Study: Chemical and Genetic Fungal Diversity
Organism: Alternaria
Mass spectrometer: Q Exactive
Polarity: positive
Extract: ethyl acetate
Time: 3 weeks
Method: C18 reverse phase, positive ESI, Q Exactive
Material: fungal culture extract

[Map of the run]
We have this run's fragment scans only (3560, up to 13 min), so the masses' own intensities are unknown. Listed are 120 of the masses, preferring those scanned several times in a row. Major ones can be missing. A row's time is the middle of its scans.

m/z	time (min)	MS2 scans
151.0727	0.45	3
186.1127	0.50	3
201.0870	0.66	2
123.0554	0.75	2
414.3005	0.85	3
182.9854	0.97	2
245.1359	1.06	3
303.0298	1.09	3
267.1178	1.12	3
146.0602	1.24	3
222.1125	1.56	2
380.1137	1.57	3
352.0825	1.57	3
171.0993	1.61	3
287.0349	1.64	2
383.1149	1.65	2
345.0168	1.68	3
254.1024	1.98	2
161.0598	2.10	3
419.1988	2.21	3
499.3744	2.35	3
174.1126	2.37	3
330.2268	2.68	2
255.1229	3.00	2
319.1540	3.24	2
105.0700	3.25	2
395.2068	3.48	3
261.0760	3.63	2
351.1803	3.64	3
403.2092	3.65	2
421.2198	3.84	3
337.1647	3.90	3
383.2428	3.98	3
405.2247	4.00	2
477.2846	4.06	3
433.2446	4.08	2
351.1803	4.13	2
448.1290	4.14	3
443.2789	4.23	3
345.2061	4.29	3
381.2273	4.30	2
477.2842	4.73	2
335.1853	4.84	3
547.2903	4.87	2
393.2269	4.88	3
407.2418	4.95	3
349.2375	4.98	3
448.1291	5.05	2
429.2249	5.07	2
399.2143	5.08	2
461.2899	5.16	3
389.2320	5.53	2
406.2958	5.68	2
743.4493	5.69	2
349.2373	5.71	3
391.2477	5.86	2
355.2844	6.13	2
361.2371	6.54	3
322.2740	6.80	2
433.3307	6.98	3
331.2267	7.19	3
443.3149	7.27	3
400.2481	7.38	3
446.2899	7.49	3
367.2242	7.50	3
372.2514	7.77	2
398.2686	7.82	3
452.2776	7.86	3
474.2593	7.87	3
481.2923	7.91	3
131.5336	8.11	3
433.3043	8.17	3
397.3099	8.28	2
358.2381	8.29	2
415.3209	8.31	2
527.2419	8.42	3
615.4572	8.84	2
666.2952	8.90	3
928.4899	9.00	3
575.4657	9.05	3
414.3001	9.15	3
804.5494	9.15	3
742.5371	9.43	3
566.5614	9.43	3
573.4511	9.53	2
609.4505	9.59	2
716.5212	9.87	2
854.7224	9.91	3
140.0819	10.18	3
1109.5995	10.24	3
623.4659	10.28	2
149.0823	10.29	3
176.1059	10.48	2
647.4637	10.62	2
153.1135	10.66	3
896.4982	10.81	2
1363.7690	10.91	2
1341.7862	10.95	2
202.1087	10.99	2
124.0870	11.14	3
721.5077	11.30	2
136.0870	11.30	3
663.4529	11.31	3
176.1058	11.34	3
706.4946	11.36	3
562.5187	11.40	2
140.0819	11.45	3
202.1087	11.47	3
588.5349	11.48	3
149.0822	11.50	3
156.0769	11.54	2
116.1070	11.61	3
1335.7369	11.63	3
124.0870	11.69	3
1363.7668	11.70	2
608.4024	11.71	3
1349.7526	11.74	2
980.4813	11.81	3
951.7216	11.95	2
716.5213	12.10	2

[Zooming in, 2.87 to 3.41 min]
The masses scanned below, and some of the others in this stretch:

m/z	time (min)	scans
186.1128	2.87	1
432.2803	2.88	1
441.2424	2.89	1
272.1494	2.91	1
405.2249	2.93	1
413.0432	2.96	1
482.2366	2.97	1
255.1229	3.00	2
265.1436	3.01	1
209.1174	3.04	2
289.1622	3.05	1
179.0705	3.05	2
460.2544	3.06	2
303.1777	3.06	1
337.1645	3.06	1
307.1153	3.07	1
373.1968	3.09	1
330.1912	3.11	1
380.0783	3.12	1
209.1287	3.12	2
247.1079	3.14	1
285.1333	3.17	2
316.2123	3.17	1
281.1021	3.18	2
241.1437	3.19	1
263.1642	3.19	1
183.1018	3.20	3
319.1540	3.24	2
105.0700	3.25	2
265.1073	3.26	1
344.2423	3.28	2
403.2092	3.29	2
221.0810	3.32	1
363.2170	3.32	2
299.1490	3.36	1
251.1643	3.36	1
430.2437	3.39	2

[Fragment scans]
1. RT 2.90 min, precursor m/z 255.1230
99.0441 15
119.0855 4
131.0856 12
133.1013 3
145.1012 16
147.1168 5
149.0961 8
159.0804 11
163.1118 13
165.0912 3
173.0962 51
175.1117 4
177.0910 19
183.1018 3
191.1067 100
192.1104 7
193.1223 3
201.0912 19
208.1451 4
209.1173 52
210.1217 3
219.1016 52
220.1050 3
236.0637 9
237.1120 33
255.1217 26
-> Composition C13H19O5+; not identified further. Confidence 1.00.
Peak assignments: 99.0441 C5H7O2+ | 131.0856 C10H11+ | 145.1012 C11H13+ | 147.1168 C11H15+ | 149.0961 C10H13O+ | 159.0804 C11H11O+ | 163.1118 C11H15O+ loss of C2H4O4 | 173.0962 C12H13O+ | 177.0910 C11H13O2+ loss of C2H6O3 | 191.1067 C12H15O2+ loss of CH2O2 + H2O | 201.0912 C13H13O2+ loss of 3 H2O | 209.1173 C12H17O3+ loss of CH2O2 | 219.1016 C13H15O3+ loss of 2 H2O | 237.1120 C13H17O4+ loss of H2O | 255.1217 precursor

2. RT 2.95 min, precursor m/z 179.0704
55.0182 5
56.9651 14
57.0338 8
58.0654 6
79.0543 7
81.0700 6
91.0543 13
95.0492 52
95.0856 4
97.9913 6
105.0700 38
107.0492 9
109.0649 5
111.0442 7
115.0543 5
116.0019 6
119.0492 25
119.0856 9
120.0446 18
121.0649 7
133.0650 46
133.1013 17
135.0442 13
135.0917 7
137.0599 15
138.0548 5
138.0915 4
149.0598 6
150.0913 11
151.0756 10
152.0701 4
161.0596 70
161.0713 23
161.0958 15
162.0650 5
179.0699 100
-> Composition C10H11O3+; not identified further. Confidence 1.00.
Peak assignments: 55.0182 C3H3O+ | 57.0338 C3H5O+ | 79.0543 C6H7+ | 81.0700 C6H9+ loss of C4H2O3 | 91.0543 C7H7+ loss of C3H4O3 | 95.0492 C6H7O+ loss of C4H4O2 | 95.0856 C7H11+ loss of C3O3 | 105.0700 C8H9+ loss of C2H2O3 | 107.0492 C7H7O+ loss of C3H4O2 | 109.0649 C7H9O+ loss of C3H2O2 | 111.0442 C6H7O2+ loss of C4H4O | 115.0543 C9H7+ loss of CH2O2 + H2O | 119.0492 C8H7O+ loss of C2H4O2 | 121.0649 C8H9O+ loss of C2H2O2 | 133.0650 C9H9O+ loss of CH2O2 | 135.0442 C8H7O2+ loss of C2H4O | 137.0599 C8H9O2+ loss of C2H2O | 149.0598 C9H9O2+ loss of CH2O | 151.0756 C9H11O2+ loss of CO | 161.0596 C10H9O2+ loss of H2O | 179.0699 precursor

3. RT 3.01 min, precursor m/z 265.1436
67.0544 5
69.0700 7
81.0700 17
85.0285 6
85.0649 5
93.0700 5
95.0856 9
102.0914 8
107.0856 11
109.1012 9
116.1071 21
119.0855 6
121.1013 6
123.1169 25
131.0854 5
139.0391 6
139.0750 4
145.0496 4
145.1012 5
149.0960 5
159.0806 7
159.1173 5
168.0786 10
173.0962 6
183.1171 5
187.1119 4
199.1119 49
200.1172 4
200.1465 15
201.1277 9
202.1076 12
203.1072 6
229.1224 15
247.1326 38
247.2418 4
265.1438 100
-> Ion C15H21O4+, likely [M+H]+ of C15H20O4; structure open. Confidence 0.93.
Peak assignments: 67.0544 C5H7+ | 69.0700 C5H9+ | 81.0700 C6H9+ | 85.0285 C4H5O2+ | 85.0649 C5H9O+ | 93.0700 C7H9+ | 95.0856 C7H11+ | 107.0856 C8H11+ | 109.1012 C8H13+ | 119.0855 C9H11+ | 123.1169 C9H15+ | 131.0854 C10H11+ | 139.0391 C7H7O3+ | 139.0750 C8H11O2+ | 145.0496 C6H9O4+ | 145.1012 C11H13+ | 149.0960 C10H13O+ | 159.0806 C11H11O+ | 159.1173 C12H15+ | 168.0786 C9H12O3+• | 173.0962 C12H13O+ loss of C3H8O3 | 183.1171 C14H15+ | 187.1119 C13H15O+ loss of C2H6O3 | 199.1119 C14H15O+ | 201.1277 C14H17O+ loss of CH2O2 + H2O | 203.1072 C13H15O2+ loss of C2H6O2 | 229.1224 C15H17O2+ loss of 2 H2O | 247.1326 C15H19O3+ loss of H2O | 265.1438 precursor

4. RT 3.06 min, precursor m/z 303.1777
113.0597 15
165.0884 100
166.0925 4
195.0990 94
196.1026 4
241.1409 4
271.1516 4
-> Composition C11H23N6O4+; not identified further. Confidence 0.90.
Peak assignments: 113.0597 C6H9O2+ | 165.0884 C6H9N6+ | 271.1516 C10H19N6O3+ loss of CH4O

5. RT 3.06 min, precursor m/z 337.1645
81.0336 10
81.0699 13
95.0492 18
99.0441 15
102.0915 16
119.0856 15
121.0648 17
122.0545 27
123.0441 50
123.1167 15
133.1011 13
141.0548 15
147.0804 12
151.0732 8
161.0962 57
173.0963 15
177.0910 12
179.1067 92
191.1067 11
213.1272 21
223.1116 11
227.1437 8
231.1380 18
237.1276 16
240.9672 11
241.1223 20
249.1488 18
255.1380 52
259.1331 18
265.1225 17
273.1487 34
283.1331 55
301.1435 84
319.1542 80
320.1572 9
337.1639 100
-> Ion C18H25O6+, likely [M+H]+ of C18H24O6; structure open. Confidence 0.93.
Peak assignments: 81.0336 C5H5O+ | 81.0699 C6H9+ | 95.0492 C6H7O+ | 99.0441 C5H7O2+ | 119.0856 C9H11+ | 121.0648 C8H9O+ | 123.0441 C7H7O2+ | 123.1167 C9H15+ | 133.1011 C10H13+ | 141.0548 C7H9O3+ | 147.0804 C10H11O+ | 161.0962 C11H13O+ | 173.0963 C12H13O+ | 177.0910 C11H13O2+ | 179.1067 C11H15O2+ | 191.1067 C12H15O2+ | 213.1272 C15H17O+ | 223.1116 C16H15O+ | 227.1437 C16H19O+ | 231.1380 C15H19O2+ | 237.1276 C17H17O+ | 241.1223 C16H17O2+ | 249.1488 C15H21O3+ loss of C3H4O3 | 255.1380 C17H19O2+ | 259.1331 C16H19O3+ loss of C2H6O3 | 265.1225 C18H17O2+ | 273.1487 C17H21O3+ loss of CH2O2 + H2O | 283.1331 C18H19O3+ loss of 3 H2O | 301.1435 C18H21O4+ loss of 2 H2O | 319.1542 C18H23O5+ loss of H2O | 337.1639 precursor

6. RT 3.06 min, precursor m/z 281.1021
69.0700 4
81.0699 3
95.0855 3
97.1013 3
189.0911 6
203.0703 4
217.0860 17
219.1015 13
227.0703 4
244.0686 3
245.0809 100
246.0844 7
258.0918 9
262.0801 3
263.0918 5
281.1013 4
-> Ion C14H17O6+, likely [M+H]+ of C14H16O6; structure open. Confidence 0.97.
Peak assignments: 189.0911 C12H13O2+ loss of C2H4O4 | 217.0860 C13H13O3+ loss of CH2O2 + H2O | 219.1015 C13H15O3+ loss of CH2O3 | 245.0809 C14H13O4+ loss of 2 H2O | 263.0918 C14H15O5+ loss of H2O | 281.1013 precursor

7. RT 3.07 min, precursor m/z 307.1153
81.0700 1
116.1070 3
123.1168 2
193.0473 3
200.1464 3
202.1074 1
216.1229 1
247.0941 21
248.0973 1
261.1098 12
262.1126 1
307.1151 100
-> Ion C14H20NaO6+, likely [M+Na]+ of C14H20O6; structure open. Confidence 0.95.
Peak assignments: 123.1168 C9H15+ | 193.0473 C8H10NaO4+ | 247.0941 C12H16NaO4+ loss of C2H4O2 | 261.1098 C13H18NaO4+ loss of CH2O2 | 307.1151 precursor

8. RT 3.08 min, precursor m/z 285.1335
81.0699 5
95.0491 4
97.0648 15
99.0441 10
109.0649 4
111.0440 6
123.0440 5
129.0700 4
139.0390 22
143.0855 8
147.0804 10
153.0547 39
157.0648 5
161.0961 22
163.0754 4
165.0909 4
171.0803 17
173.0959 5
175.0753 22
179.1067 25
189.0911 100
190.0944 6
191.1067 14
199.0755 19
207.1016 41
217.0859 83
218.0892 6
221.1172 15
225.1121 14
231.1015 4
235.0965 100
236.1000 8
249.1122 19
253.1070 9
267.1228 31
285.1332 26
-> Composition C14H21O6+; not identified further. Confidence 1.00.
Peak assignments: 81.0699 C6H9+ | 97.0648 C6H9O+ | 99.0441 C5H7O2+ | 109.0649 C7H9O+ | 111.0440 C6H7O2+ | 123.0440 C7H7O2+ | 139.0390 C7H7O3+ | 143.0855 C11H11+ | 147.0804 C10H11O+ | 153.0547 C8H9O3+ | 157.0648 C11H9O+ | 161.0961 C11H13O+ | 165.0909 C10H13O2+ | 171.0803 C12H11O+ | 173.0959 C12H13O+ | 175.0753 C11H11O2+ | 179.1067 C11H15O2+ | 189.0911 C12H13O2+ | 191.1067 C12H15O2+ loss of C2H6O4 | 199.0755 C13H11O2+ | 207.1016 C12H15O3+ loss of C2H6O3 | 217.0859 C13H13O3+ | 221.1172 C13H17O3+ loss of CH2O2 + H2O | 225.1121 C12H17O4+ loss of C2H4O2 | 235.0965 C13H15O4+ | 249.1122 C14H17O4+ loss of 2 H2O | 253.1070 C13H17O5+ loss of CH4O | 267.1228 C14H19O5+ loss of H2O | 285.1332 precursor

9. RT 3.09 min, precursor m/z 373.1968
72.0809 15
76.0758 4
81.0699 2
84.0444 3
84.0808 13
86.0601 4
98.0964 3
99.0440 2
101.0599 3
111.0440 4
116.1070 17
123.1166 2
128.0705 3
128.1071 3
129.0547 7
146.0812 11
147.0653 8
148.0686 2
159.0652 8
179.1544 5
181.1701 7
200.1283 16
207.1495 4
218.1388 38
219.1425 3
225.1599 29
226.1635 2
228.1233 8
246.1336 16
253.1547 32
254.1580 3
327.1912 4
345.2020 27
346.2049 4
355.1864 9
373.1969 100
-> Ion C17H29N2O7+, likely [M+H]+ of C17H28N2O7; structure open. Confidence 0.85.
Peak assignments: 72.0809 C4H10N+ | 76.0758 C3H10NO+ | 81.0699 C6H9+ | 84.0444 C4H6NO+ | 84.0808 C5H10N+ | 86.0601 C4H8NO+ | 98.0964 C6H12N+ | 99.0440 C5H7O2+ | 101.0599 C5H9O2+ | 111.0440 C6H7O2+ | 116.1070 C6H14NO+ | 123.1166 C9H15+ | 128.0705 C6H10NO2+ | 128.1071 C7H14NO+ | 129.0547 C6H9O3+ | 146.0812 C6H12NO3+ | 147.0653 C6H11O4+ | 159.0652 C7H11O4+ | 179.1544 C11H19N2+ | 181.1701 C11H21N2+ | 200.1283 C10H18NO3+ | 207.1495 C12H19N2O+ | 218.1388 C10H20NO4+ | 225.1599 C12H21N2O2+ | 228.1233 C11H18NO4+ | 246.1336 C11H20NO5+ | 253.1547 C13H21N2O3+ | 327.1912 C16H27N2O5+ loss of CH2O2 | 345.2020 C16H29N2O6+ loss of CO | 355.1864 C17H27N2O6+ loss of H2O | 373.1969 precursor

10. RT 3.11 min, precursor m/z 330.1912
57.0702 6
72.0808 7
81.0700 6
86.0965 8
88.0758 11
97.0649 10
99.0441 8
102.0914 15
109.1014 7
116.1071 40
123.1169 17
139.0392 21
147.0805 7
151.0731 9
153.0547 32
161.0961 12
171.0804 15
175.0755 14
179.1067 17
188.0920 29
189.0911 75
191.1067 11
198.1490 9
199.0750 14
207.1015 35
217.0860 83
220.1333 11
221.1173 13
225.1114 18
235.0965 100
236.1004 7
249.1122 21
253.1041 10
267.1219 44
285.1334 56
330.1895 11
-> Composition C16H28NO6+; not identified further. Confidence 0.96.
Peak assignments: 57.0702 C4H9+ | 81.0700 C6H9+ | 97.0649 C6H9O+ | 99.0441 C5H7O2+ | 109.1014 C8H13+ | 123.1169 C9H15+ | 139.0392 C7H7O3+ | 147.0805 C10H11O+ | 153.0547 C8H9O3+ | 161.0961 C11H13O+ | 171.0804 C12H11O+ | 175.0755 C11H11O2+ | 179.1067 C11H15O2+ | 188.0920 C8H14NO4+ | 198.1490 C11H20NO2+ | 199.0750 C13H11O2+ | 217.0860 C13H13O3+ | 220.1333 C13H18NO2+ | 221.1173 C13H17O3+ | 225.1114 C12H17O4+ | 235.0965 C13H15O4+ | 249.1122 C14H17O4+ | 267.1219 C14H19O5+ | 285.1334 C14H21O6+ loss of C2H7N | 330.1895 precursor

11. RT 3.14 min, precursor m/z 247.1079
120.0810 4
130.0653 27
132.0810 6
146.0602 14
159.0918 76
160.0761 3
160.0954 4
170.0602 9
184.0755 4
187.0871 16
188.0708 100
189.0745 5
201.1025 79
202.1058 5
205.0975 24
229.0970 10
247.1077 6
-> Putatively N-Acetyltryptophan (C13H14N2O3, [M+H]+): c12ccccc1[nH]cc2CC(N=C(C)O)C(=O)O.
Peak assignments: 130.0653 C9H8N+ indolylmethyl (quinolinium) | 132.0810 C9H10N+ (*Cc1c[nH]c2ccccc12) | 146.0602 C9H8NO+ | 159.0918 C10H11N2+ tryptophan immonium | 160.0761 C10H10NO+ loss of C3H5NO2 | 170.0602 C11H8NO+ loss of C2H7NO2 | 184.0755 C12H10NO+ loss of CH5NO2 | 187.0871 C11H11N2O+ loss of C2H4O2 | 188.0708 C11H10NO2+ (*C(Cc1c[nH]c2ccccc12)C(=O)O) | 201.1025 C12H13N2O+ loss of CH2O2 | 205.0975 C11H13N2O2+ loss of C2H2O | 229.0970 C13H13N2O2+ loss of H2O | 247.1077 precursor

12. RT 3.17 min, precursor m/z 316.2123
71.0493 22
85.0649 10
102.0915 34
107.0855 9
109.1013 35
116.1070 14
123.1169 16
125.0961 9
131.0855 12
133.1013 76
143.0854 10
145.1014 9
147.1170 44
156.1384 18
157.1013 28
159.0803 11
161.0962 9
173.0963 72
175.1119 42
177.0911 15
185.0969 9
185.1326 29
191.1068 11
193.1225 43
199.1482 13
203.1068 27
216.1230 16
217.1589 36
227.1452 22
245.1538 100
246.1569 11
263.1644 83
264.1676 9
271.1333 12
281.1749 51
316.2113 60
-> Composition C16H30NO5+; not identified further. Confidence 0.98.
Peak assignments: 71.0493 C4H7O+ | 85.0649 C5H9O+ | 107.0855 C8H11+ | 109.1013 C8H13+ | 123.1169 C9H15+ | 125.0961 C8H13O+ | 131.0855 C10H11+ | 133.1013 C10H13+ | 143.0854 C11H11+ | 145.1014 C11H13+ | 147.1170 C11H15+ | 156.1384 C9H18NO+ | 157.1013 C12H13+ | 159.0803 C11H11O+ | 161.0962 C11H13O+ | 173.0963 C12H13O+ | 185.0969 C13H13O+ | 185.1326 C14H17+ | 199.1482 C15H19+ | 203.1068 C13H15O2+ | 216.1230 C10H18NO4+ | 217.1589 C15H21O+ | 245.1538 C16H21O2+ | 263.1644 C16H23O3+ loss of 2 H2O + NH3 | 281.1749 C16H25O4+ loss of H2O + NH3 | 316.2113 precursor

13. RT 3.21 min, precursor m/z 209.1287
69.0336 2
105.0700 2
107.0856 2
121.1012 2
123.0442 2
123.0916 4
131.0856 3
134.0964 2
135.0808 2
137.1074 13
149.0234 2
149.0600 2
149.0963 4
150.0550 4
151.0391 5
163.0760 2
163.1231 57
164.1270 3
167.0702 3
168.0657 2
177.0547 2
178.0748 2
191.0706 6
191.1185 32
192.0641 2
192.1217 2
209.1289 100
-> Composition C11H17N2O2+; not identified further. Confidence 0.98.
Peak assignments: 123.0916 C7H11N2+ loss of C4H6O2 | 131.0856 C10H11+ loss of CH6N2O2 | 137.1074 C8H13N2+ loss of C3H4O2 | 149.0963 C10H13O+ loss of CH4N2O | 150.0550 C8H8NO2+ loss of C3H9N | 163.1231 C10H15N2+ loss of CH2O2 | 191.1185 C11H15N2O+ loss of H2O | 209.1289 precursor

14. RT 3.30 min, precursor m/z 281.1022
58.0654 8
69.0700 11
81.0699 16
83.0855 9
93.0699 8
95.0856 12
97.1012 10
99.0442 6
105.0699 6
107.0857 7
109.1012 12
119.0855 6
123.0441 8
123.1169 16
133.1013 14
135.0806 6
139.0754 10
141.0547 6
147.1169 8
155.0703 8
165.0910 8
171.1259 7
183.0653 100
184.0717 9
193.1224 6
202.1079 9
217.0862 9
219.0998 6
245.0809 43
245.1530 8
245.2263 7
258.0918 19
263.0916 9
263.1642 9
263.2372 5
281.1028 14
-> Ion C14H17O6+, likely [M+H]+ of C14H16O6; structure open. Confidence 0.76.
Peak assignments: 69.0700 C5H9+ | 81.0699 C6H9+ | 83.0855 C6H11+ | 93.0699 C7H9+ | 95.0856 C7H11+ | 97.1012 C7H13+ | 99.0442 C5H7O2+ | 105.0699 C8H9+ | 107.0857 C8H11+ | 109.1012 C8H13+ | 119.0855 C9H11+ | 123.0441 C7H7O2+ | 133.1013 C10H13+ | 135.0806 C9H11O+ | 139.0754 C8H11O2+ | 141.0547 C7H9O3+ | 147.1169 C11H15+ | 155.0703 C8H11O3+ | 165.0910 C10H13O2+ | 183.0653 C9H11O4+ loss of C5H6O2 | 193.1224 C12H17O2+ loss of C2O4 | 217.0862 C13H13O3+ loss of CH2O2 + H2O | 245.0809 C14H13O4+ loss of 2 H2O | 263.0916 C14H15O5+ loss of H2O | 281.1028 precursor

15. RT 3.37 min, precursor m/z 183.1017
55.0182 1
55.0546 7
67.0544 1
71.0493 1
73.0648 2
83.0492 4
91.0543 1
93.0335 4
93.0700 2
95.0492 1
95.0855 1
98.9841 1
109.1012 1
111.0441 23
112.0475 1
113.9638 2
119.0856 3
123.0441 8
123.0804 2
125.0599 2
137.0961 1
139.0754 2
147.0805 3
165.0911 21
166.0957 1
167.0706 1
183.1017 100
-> Ion C10H15O3+, likely [M+H]+ of C10H14O3; structure open. Confidence 0.97.
Peak assignments: 55.0546 C4H7+ | 73.0648 C4H9O+ | 83.0492 C5H7O+ | 93.0335 C6H5O+ loss of C4H10O2 | 93.0700 C7H9+ loss of C3H6O3 | 95.0492 C6H7O+ loss of C4H8O2 | 95.0855 C7H11+ loss of C3H4O3 | 109.1012 C8H13+ loss of C2H2O3 | 111.0441 C6H7O2+ loss of C4H8O | 119.0856 C9H11+ loss of CH2O2 + H2O | 123.0441 C7H7O2+ loss of C3H8O | 123.0804 C8H11O+ loss of C2H4O2 | 125.0599 C7H9O2+ loss of C3H6O | 137.0961 C9H13O+ loss of CH2O2 | 139.0754 C8H11O2+ loss of C2H4O | 147.0805 C10H11O+ loss of 2 H2O | 165.0911 C10H13O2+ loss of H2O | 167.0706 C9H11O3+ loss of CH4 | 183.1017 precursor

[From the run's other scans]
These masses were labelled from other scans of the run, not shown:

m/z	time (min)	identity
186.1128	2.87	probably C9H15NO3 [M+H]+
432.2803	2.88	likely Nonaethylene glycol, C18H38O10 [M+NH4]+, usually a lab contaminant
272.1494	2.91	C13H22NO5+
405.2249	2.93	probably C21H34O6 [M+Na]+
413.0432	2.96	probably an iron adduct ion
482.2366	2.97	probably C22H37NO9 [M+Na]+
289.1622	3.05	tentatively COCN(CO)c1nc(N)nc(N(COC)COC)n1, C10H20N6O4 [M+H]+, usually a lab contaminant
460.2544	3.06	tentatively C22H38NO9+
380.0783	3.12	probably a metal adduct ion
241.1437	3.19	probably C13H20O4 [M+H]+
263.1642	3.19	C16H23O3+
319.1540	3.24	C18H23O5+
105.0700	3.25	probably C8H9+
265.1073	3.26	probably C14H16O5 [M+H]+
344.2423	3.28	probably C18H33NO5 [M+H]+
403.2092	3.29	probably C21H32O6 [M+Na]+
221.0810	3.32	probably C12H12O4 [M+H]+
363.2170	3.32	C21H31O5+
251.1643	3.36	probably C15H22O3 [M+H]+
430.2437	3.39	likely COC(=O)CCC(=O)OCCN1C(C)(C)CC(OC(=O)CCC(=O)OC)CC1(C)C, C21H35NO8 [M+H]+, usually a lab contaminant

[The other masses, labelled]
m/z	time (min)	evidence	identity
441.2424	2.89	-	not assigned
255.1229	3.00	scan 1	C13H19O5+
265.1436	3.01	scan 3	probably C15H20O4 [M+H]+
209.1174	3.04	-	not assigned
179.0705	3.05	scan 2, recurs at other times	C10H11O3+ (perhaps background, or a peak's tail)
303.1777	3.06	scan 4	C11H23N6O4+
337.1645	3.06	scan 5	probably C18H24O6 [M+H]+
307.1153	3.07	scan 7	probably C14H20O6 [M+Na]+
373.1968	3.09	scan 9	probably C17H28N2O7 [M+H]+
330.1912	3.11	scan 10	C16H28NO6+
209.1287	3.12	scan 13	C11H17N2O2+
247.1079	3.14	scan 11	putatively N-Acetyltryptophan, C13H14N2O3 [M+H]+
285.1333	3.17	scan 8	C14H21O6+
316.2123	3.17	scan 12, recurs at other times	C16H30NO5+ (perhaps background, or a peak's tail)
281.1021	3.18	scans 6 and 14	probably C14H16O6 [M+H]+
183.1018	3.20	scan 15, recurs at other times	probably C10H14O3 [M+H]+ (perhaps background, or a peak's tail)
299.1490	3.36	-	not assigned